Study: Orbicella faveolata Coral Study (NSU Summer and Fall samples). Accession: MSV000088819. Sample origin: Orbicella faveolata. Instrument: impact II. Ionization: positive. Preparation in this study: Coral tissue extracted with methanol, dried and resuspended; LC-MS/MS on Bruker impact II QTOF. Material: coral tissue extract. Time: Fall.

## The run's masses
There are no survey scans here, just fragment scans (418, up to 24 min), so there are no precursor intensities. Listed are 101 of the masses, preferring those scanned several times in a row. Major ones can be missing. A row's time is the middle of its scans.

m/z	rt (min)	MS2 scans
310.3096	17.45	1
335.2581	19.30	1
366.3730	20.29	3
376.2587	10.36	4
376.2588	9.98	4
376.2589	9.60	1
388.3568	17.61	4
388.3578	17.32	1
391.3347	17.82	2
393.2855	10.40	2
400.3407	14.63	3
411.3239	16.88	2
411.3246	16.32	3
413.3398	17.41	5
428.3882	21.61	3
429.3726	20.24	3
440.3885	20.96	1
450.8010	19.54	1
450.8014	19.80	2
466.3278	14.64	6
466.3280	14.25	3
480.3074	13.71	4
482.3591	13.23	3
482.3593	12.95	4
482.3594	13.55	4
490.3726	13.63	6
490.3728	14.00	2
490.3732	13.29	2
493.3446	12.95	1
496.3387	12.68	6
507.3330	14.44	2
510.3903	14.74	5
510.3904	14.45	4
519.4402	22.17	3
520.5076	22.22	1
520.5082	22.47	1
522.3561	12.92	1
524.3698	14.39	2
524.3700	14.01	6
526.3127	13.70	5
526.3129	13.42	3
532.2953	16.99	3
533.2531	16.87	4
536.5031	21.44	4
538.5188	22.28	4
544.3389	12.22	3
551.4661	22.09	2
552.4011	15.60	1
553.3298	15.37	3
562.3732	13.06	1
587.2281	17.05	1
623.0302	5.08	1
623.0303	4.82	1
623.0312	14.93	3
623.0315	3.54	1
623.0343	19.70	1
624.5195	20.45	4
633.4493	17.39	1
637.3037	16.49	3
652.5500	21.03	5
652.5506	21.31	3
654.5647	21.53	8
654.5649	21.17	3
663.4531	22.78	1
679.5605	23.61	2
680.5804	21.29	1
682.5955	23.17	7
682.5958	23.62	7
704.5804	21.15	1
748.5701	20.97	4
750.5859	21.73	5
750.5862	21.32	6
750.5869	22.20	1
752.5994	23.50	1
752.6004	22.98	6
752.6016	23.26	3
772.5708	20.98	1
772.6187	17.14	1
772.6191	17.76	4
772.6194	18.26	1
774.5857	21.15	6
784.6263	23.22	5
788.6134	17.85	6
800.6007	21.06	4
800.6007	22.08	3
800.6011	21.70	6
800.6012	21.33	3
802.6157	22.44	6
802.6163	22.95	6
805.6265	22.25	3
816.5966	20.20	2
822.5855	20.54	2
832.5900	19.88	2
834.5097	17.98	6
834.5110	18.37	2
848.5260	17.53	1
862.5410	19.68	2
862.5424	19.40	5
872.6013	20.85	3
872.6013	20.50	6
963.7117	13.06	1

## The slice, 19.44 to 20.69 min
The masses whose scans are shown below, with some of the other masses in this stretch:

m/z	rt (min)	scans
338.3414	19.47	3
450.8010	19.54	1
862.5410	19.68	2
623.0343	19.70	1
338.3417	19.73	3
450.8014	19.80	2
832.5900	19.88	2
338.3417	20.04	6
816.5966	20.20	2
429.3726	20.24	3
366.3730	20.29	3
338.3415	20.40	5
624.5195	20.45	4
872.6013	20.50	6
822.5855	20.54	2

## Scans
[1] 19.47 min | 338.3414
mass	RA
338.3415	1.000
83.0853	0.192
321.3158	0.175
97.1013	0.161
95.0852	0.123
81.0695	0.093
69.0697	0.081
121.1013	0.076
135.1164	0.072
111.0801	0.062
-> Tentatively the lipid FA 22:1 amide (C22H43NO, [M+H]+). Estimated probability 0.55.
Peak assignments: 69.0697: C5H9+; 81.0695: C6H9+; 83.0853: C6H11+; 95.0852: C7H11+; 97.1013: C7H13+; 111.0801: C7H11O+; 121.1013: C9H13+; 135.1164: C10H15+; 338.3415: precursor

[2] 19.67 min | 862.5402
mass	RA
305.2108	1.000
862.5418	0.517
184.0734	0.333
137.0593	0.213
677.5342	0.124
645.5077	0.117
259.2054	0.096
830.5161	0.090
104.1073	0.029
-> Ion formula probably C44H81NO13P+. Estimated probability 0.52.
Chance of each structure for C44H80NO13P [M+H]+: 0.07 CCCCCCCCCCCCCCCCCC(=O)OCC(COP(=O)(O)OCC(N)C(=O)O)OC(=O)CCCCCCC1C(O)CC(=O)C1C=CC(O)CCCCC; 0.05 CCCCCCCCCCCCCCCCCC(=O)OC(COC(=O)CCCCCCC1C(=O)CC(O)C1C=CC(O)CCCCC)COP(=O)(O)OCC(N)C(=O)O; 0.88 something else
Peak assignments: 137.0593: C8H9O2+; 184.0734: C5H15NO4P+; 259.2054: C18H27O+; 305.2108: C19H29O3+; 645.5077: C40H69O6+; 677.5342: C41H73O7+; 830.5161: C43H77NO12P+ (CH4O lost); 862.5418: precursor

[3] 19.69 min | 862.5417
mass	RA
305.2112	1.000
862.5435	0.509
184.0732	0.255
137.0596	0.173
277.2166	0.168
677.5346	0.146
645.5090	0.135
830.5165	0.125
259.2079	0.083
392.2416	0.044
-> Ion formula probably C44H81NO13P+. Estimated probability 0.52.
Chance of each structure for C44H80NO13P [M+H]+: 0.07 CCCCCCCCCCCCCCCCCC(=O)OCC(COP(=O)(O)OCC(N)C(=O)O)OC(=O)CCCCCCC1C(O)CC(=O)C1C=CC(O)CCCCC; 0.05 CCCCCCCCCCCCCCCCCC(=O)OC(COC(=O)CCCCCCC1C(=O)CC(O)C1C=CC(O)CCCCC)COP(=O)(O)OCC(N)C(=O)O; 0.88 something else
Peak assignments: 137.0596: C8H9O2+; 184.0732: C5H15NO4P+; 392.2416: C22H34NO5+; 677.5346: C41H73O7+; 830.5165: C43H77NO12P+ (CH4O lost); 862.5435: precursor

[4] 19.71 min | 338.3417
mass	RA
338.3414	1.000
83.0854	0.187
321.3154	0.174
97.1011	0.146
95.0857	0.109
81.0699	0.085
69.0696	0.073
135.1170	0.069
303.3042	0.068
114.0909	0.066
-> Tentatively the lipid FA 22:1 amide (C22H43NO, [M+H]+). Estimated probability 0.55.
Peak assignments: 69.0696: C5H9+; 81.0699: C6H9+; 83.0854: C6H11+; 95.0857: C7H11+; 97.1011: C7H13+; 114.0909: C6H12NO+; 135.1170: C10H15+; 303.3042: C22H39+ (H2O + NH3 lost); 338.3414: precursor

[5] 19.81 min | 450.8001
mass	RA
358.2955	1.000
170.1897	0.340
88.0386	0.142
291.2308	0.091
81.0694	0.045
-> Fragments with one fitting formula: 170.1897 C11H24N+, 88.0386 C3H6NO2+. No formula scored well. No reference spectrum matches.

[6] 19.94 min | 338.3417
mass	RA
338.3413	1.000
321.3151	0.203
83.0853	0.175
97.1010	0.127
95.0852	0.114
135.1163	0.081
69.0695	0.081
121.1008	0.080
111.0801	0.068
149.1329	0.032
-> Tentatively the lipid FA 22:1 amide (C22H43NO, [M+H]+). Estimated probability 0.54.
Peak assignments: 69.0695: C5H9+; 83.0853: C6H11+; 95.0852: C7H11+; 97.1010: C7H13+; 111.0801: C7H11O+; 121.1008: C9H13+; 135.1163: C10H15+; 149.1329: C11H17+; 321.3151: C22H41O+ (NH3 lost); 338.3413: precursor

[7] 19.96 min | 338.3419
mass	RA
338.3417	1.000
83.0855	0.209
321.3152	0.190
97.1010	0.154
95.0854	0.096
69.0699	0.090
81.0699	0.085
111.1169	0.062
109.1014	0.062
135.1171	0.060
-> Tentatively the lipid FA 22:1 amide (C22H43NO, [M+H]+). Estimated probability 0.55.
Peak assignments: 69.0699: C5H9+; 81.0699: C6H9+; 83.0855: C6H11+; 95.0854: C7H11+; 97.1010: C7H13+; 109.1014: C8H13+; 111.1169: C8H15+; 135.1171: C10H15+; 321.3152: C22H41O+ (NH3 lost); 338.3417: precursor

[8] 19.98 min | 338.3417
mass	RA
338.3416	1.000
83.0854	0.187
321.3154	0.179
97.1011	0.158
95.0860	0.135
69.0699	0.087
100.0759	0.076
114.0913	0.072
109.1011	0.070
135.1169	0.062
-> Tentatively the lipid FA 22:1 amide (C22H43NO, [M+H]+). Estimated probability 0.55.
Peak assignments: 69.0699: C5H9+; 83.0854: C6H11+; 95.0860: C7H11+; 97.1011: C7H13+; 100.0759: C5H10NO+; 109.1011: C8H13+; 114.0913: C6H12NO+; 135.1169: C10H15+; 338.3416: precursor

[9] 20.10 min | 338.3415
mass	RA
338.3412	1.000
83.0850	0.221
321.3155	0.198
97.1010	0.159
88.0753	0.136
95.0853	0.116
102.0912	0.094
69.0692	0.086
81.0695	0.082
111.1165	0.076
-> Tentatively the lipid FA 22:1 amide (C22H43NO, [M+H]+). Estimated probability 0.53.
Peak assignments: 69.0692: C5H9+; 81.0695: C6H9+; 83.0850: C6H11+; 88.0753: C4H10NO+; 95.0853: C7H11+; 97.1010: C7H13+; 102.0912: C5H12NO+; 111.1165: C8H15+; 338.3412: precursor

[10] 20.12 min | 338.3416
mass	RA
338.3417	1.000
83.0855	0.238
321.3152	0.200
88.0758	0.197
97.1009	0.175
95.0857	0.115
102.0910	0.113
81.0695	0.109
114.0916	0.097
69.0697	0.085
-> Tentatively the lipid FA 22:1 amide (C22H43NO, [M+H]+). Estimated probability 0.54.
Peak assignments: 69.0697: C5H9+; 81.0695: C6H9+; 83.0855: C6H11+; 88.0758: C4H10NO+; 95.0857: C7H11+; 97.1009: C7H13+; 102.0910: C5H12NO+; 114.0916: C6H12NO+; 321.3152: C22H41O+ (NH3 lost); 338.3417: precursor

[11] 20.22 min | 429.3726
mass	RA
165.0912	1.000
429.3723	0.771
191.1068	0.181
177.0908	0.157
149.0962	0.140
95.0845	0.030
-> Ion formula probably C29H49O2+. Estimated probability 0.90.
Peak assignments: 149.0962: C10H13O+; 165.0912: C10H13O2+; 177.0908: C11H13O2+; 191.1068: C12H15O2+; 429.3723: precursor

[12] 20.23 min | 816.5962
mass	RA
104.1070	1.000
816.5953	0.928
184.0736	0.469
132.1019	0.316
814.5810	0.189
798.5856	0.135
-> Losses from the precursor: H2O to 798.5856. Fragments with one fitting formula: 132.1019 C6H14NO2+, 104.1070 C5H14NO+. No formula scored well. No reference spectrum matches.

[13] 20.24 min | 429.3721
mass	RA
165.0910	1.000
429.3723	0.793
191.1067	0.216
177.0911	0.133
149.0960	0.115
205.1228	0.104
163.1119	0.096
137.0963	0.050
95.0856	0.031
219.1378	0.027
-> Ion formula probably C29H49O2+. Estimated probability 0.58.
Peak assignments: 137.0963: C9H13O+; 149.0960: C10H13O+; 163.1119: C11H15O+; 165.0910: C10H13O2+; 177.0911: C11H13O2+; 191.1067: C12H15O2+; 429.3723: precursor

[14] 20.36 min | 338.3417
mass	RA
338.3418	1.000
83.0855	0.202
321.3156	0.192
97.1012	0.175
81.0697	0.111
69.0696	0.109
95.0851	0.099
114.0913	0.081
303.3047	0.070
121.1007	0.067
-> Tentatively the lipid FA 22:1 amide (C22H43NO, [M+H]+). Estimated probability 0.55.
Peak assignments: 69.0696: C5H9+; 81.0697: C6H9+; 83.0855: C6H11+; 95.0851: C7H11+; 97.1012: C7H13+; 114.0913: C6H12NO+; 121.1007: C9H13+; 338.3418: precursor

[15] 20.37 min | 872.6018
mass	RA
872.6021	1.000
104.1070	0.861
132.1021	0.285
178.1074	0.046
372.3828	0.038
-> Ion formula probably C54H82NO8+.
Peak assignments: 104.1070: C5H14NO+; 132.1021: C6H14NO2+; 178.1074: C7H16NO4+; 372.3828: C23H50NO2+; 872.6021: precursor

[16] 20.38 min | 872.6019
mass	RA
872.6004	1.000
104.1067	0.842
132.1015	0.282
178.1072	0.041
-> Ion formula probably C54H82NO8+.
Peak assignments: 104.1067: C5H14NO+; 132.1015: C6H14NO2+; 178.1072: C7H16NO4+; 872.6004: precursor

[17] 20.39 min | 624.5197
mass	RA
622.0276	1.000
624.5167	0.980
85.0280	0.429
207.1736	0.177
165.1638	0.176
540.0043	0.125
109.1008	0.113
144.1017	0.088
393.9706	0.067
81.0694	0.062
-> Fragments with one fitting formula: 165.1638 C12H21+, 144.1017 C7H14NO2+, 109.1008 C8H13+, 85.0280 C4H5O2+, 81.0694 C6H9+. No formula scored well. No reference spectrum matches.

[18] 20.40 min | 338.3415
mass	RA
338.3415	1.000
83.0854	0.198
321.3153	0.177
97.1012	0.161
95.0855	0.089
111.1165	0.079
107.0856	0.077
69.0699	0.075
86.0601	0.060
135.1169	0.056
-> Tentatively the lipid FA 22:1 amide (C22H43NO, [M+H]+). Estimated probability 0.53.
Peak assignments: 69.0699: C5H9+; 83.0854: C6H11+; 86.0601: C4H8NO+; 95.0855: C7H11+; 97.1012: C7H13+; 107.0856: C8H11+; 111.1165: C8H15+; 135.1169: C10H15+; 338.3415: precursor

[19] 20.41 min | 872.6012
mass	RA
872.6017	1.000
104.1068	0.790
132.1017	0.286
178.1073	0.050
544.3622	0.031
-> Ion formula probably C54H82NO8+.
Peak assignments: 104.1068: C5H14NO+; 132.1017: C6H14NO2+; 178.1073: C7H16NO4+; 872.6017: precursor

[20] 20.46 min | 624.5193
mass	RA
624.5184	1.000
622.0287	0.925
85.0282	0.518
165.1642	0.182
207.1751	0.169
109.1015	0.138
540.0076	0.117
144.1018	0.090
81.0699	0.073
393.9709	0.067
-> Fragments with one fitting formula: 144.1018 C7H14NO2+, 85.0282 C4H5O2+, 81.0699 C6H9+. No formula scored well. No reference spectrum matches.

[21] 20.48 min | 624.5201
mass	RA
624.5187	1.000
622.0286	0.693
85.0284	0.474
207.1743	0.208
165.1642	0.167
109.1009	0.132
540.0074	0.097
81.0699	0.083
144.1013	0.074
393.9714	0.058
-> Fragments with one fitting formula: 144.1013 C7H14NO2+, 109.1009 C8H13+, 85.0284 C4H5O2+, 81.0699 C6H9+. No formula scored well. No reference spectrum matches.

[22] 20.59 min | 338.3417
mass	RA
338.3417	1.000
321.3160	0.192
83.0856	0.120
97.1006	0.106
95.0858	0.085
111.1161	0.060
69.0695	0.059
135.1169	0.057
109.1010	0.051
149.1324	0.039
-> Composition C22H44NO+; not identified further. Estimated probability 1.00. Class: Fatty Acyls.
Peak assignments: 69.0695: C5H9+; 83.0856: C6H11+; 95.0858: C7H11+; 97.1006: C7H13+; 109.1010: C8H13+; 111.1161: C8H15+; 135.1169: C10H15+; 149.1324: C11H17+; 338.3417: precursor

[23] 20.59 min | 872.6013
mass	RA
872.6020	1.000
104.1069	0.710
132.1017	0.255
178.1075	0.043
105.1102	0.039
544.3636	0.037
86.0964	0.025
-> Ion formula probably C54H82NO8+.
Peak assignments: 104.1069: C5H14NO+; 132.1017: C6H14NO2+; 178.1075: C7H16NO4+; 872.6020: precursor

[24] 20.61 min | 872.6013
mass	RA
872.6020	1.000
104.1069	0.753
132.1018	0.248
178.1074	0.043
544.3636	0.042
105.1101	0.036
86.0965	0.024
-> Ion formula probably C54H82NO8+.
Peak assignments: 104.1069: C5H14NO+; 132.1018: C6H14NO2+; 178.1074: C7H16NO4+; 872.6020: precursor

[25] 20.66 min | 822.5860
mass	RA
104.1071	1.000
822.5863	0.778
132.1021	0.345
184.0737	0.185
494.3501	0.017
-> Ion formula probably C50H80NO8+.
Peak assignments: 104.1071: C5H14NO+; 132.1021: C6H14NO2+; 822.5863: precursor

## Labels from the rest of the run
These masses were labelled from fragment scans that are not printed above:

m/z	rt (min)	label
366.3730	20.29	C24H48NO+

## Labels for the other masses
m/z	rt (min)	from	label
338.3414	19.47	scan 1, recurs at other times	tentatively FA 22:1 amide, C22H43NO [M+H]+, usually a lab contaminant (perhaps background, or a peak's tail)
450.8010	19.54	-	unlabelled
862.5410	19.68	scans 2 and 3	tentatively C44H81NO13P+
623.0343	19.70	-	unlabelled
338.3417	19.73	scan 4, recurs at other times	tentatively FA 22:1 amide, C22H43NO [M+H]+, usually a lab contaminant (perhaps background, or a peak's tail)
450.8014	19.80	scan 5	unlabelled
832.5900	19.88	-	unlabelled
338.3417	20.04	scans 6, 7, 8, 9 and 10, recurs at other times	tentatively FA 22:1 amide, C22H43NO [M+H]+, usually a lab contaminant (perhaps background, or a peak's tail)
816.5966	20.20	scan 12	unlabelled
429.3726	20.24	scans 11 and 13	tentatively C29H49O2+
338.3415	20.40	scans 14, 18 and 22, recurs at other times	tentatively FA 22:1 amide, C22H43NO [M+H]+, usually a lab contaminant (perhaps background, or a peak's tail)
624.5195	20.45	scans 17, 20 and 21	unlabelled
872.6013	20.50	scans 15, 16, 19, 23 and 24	tentatively C54H82NO8+
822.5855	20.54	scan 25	tentatively C50H80NO8+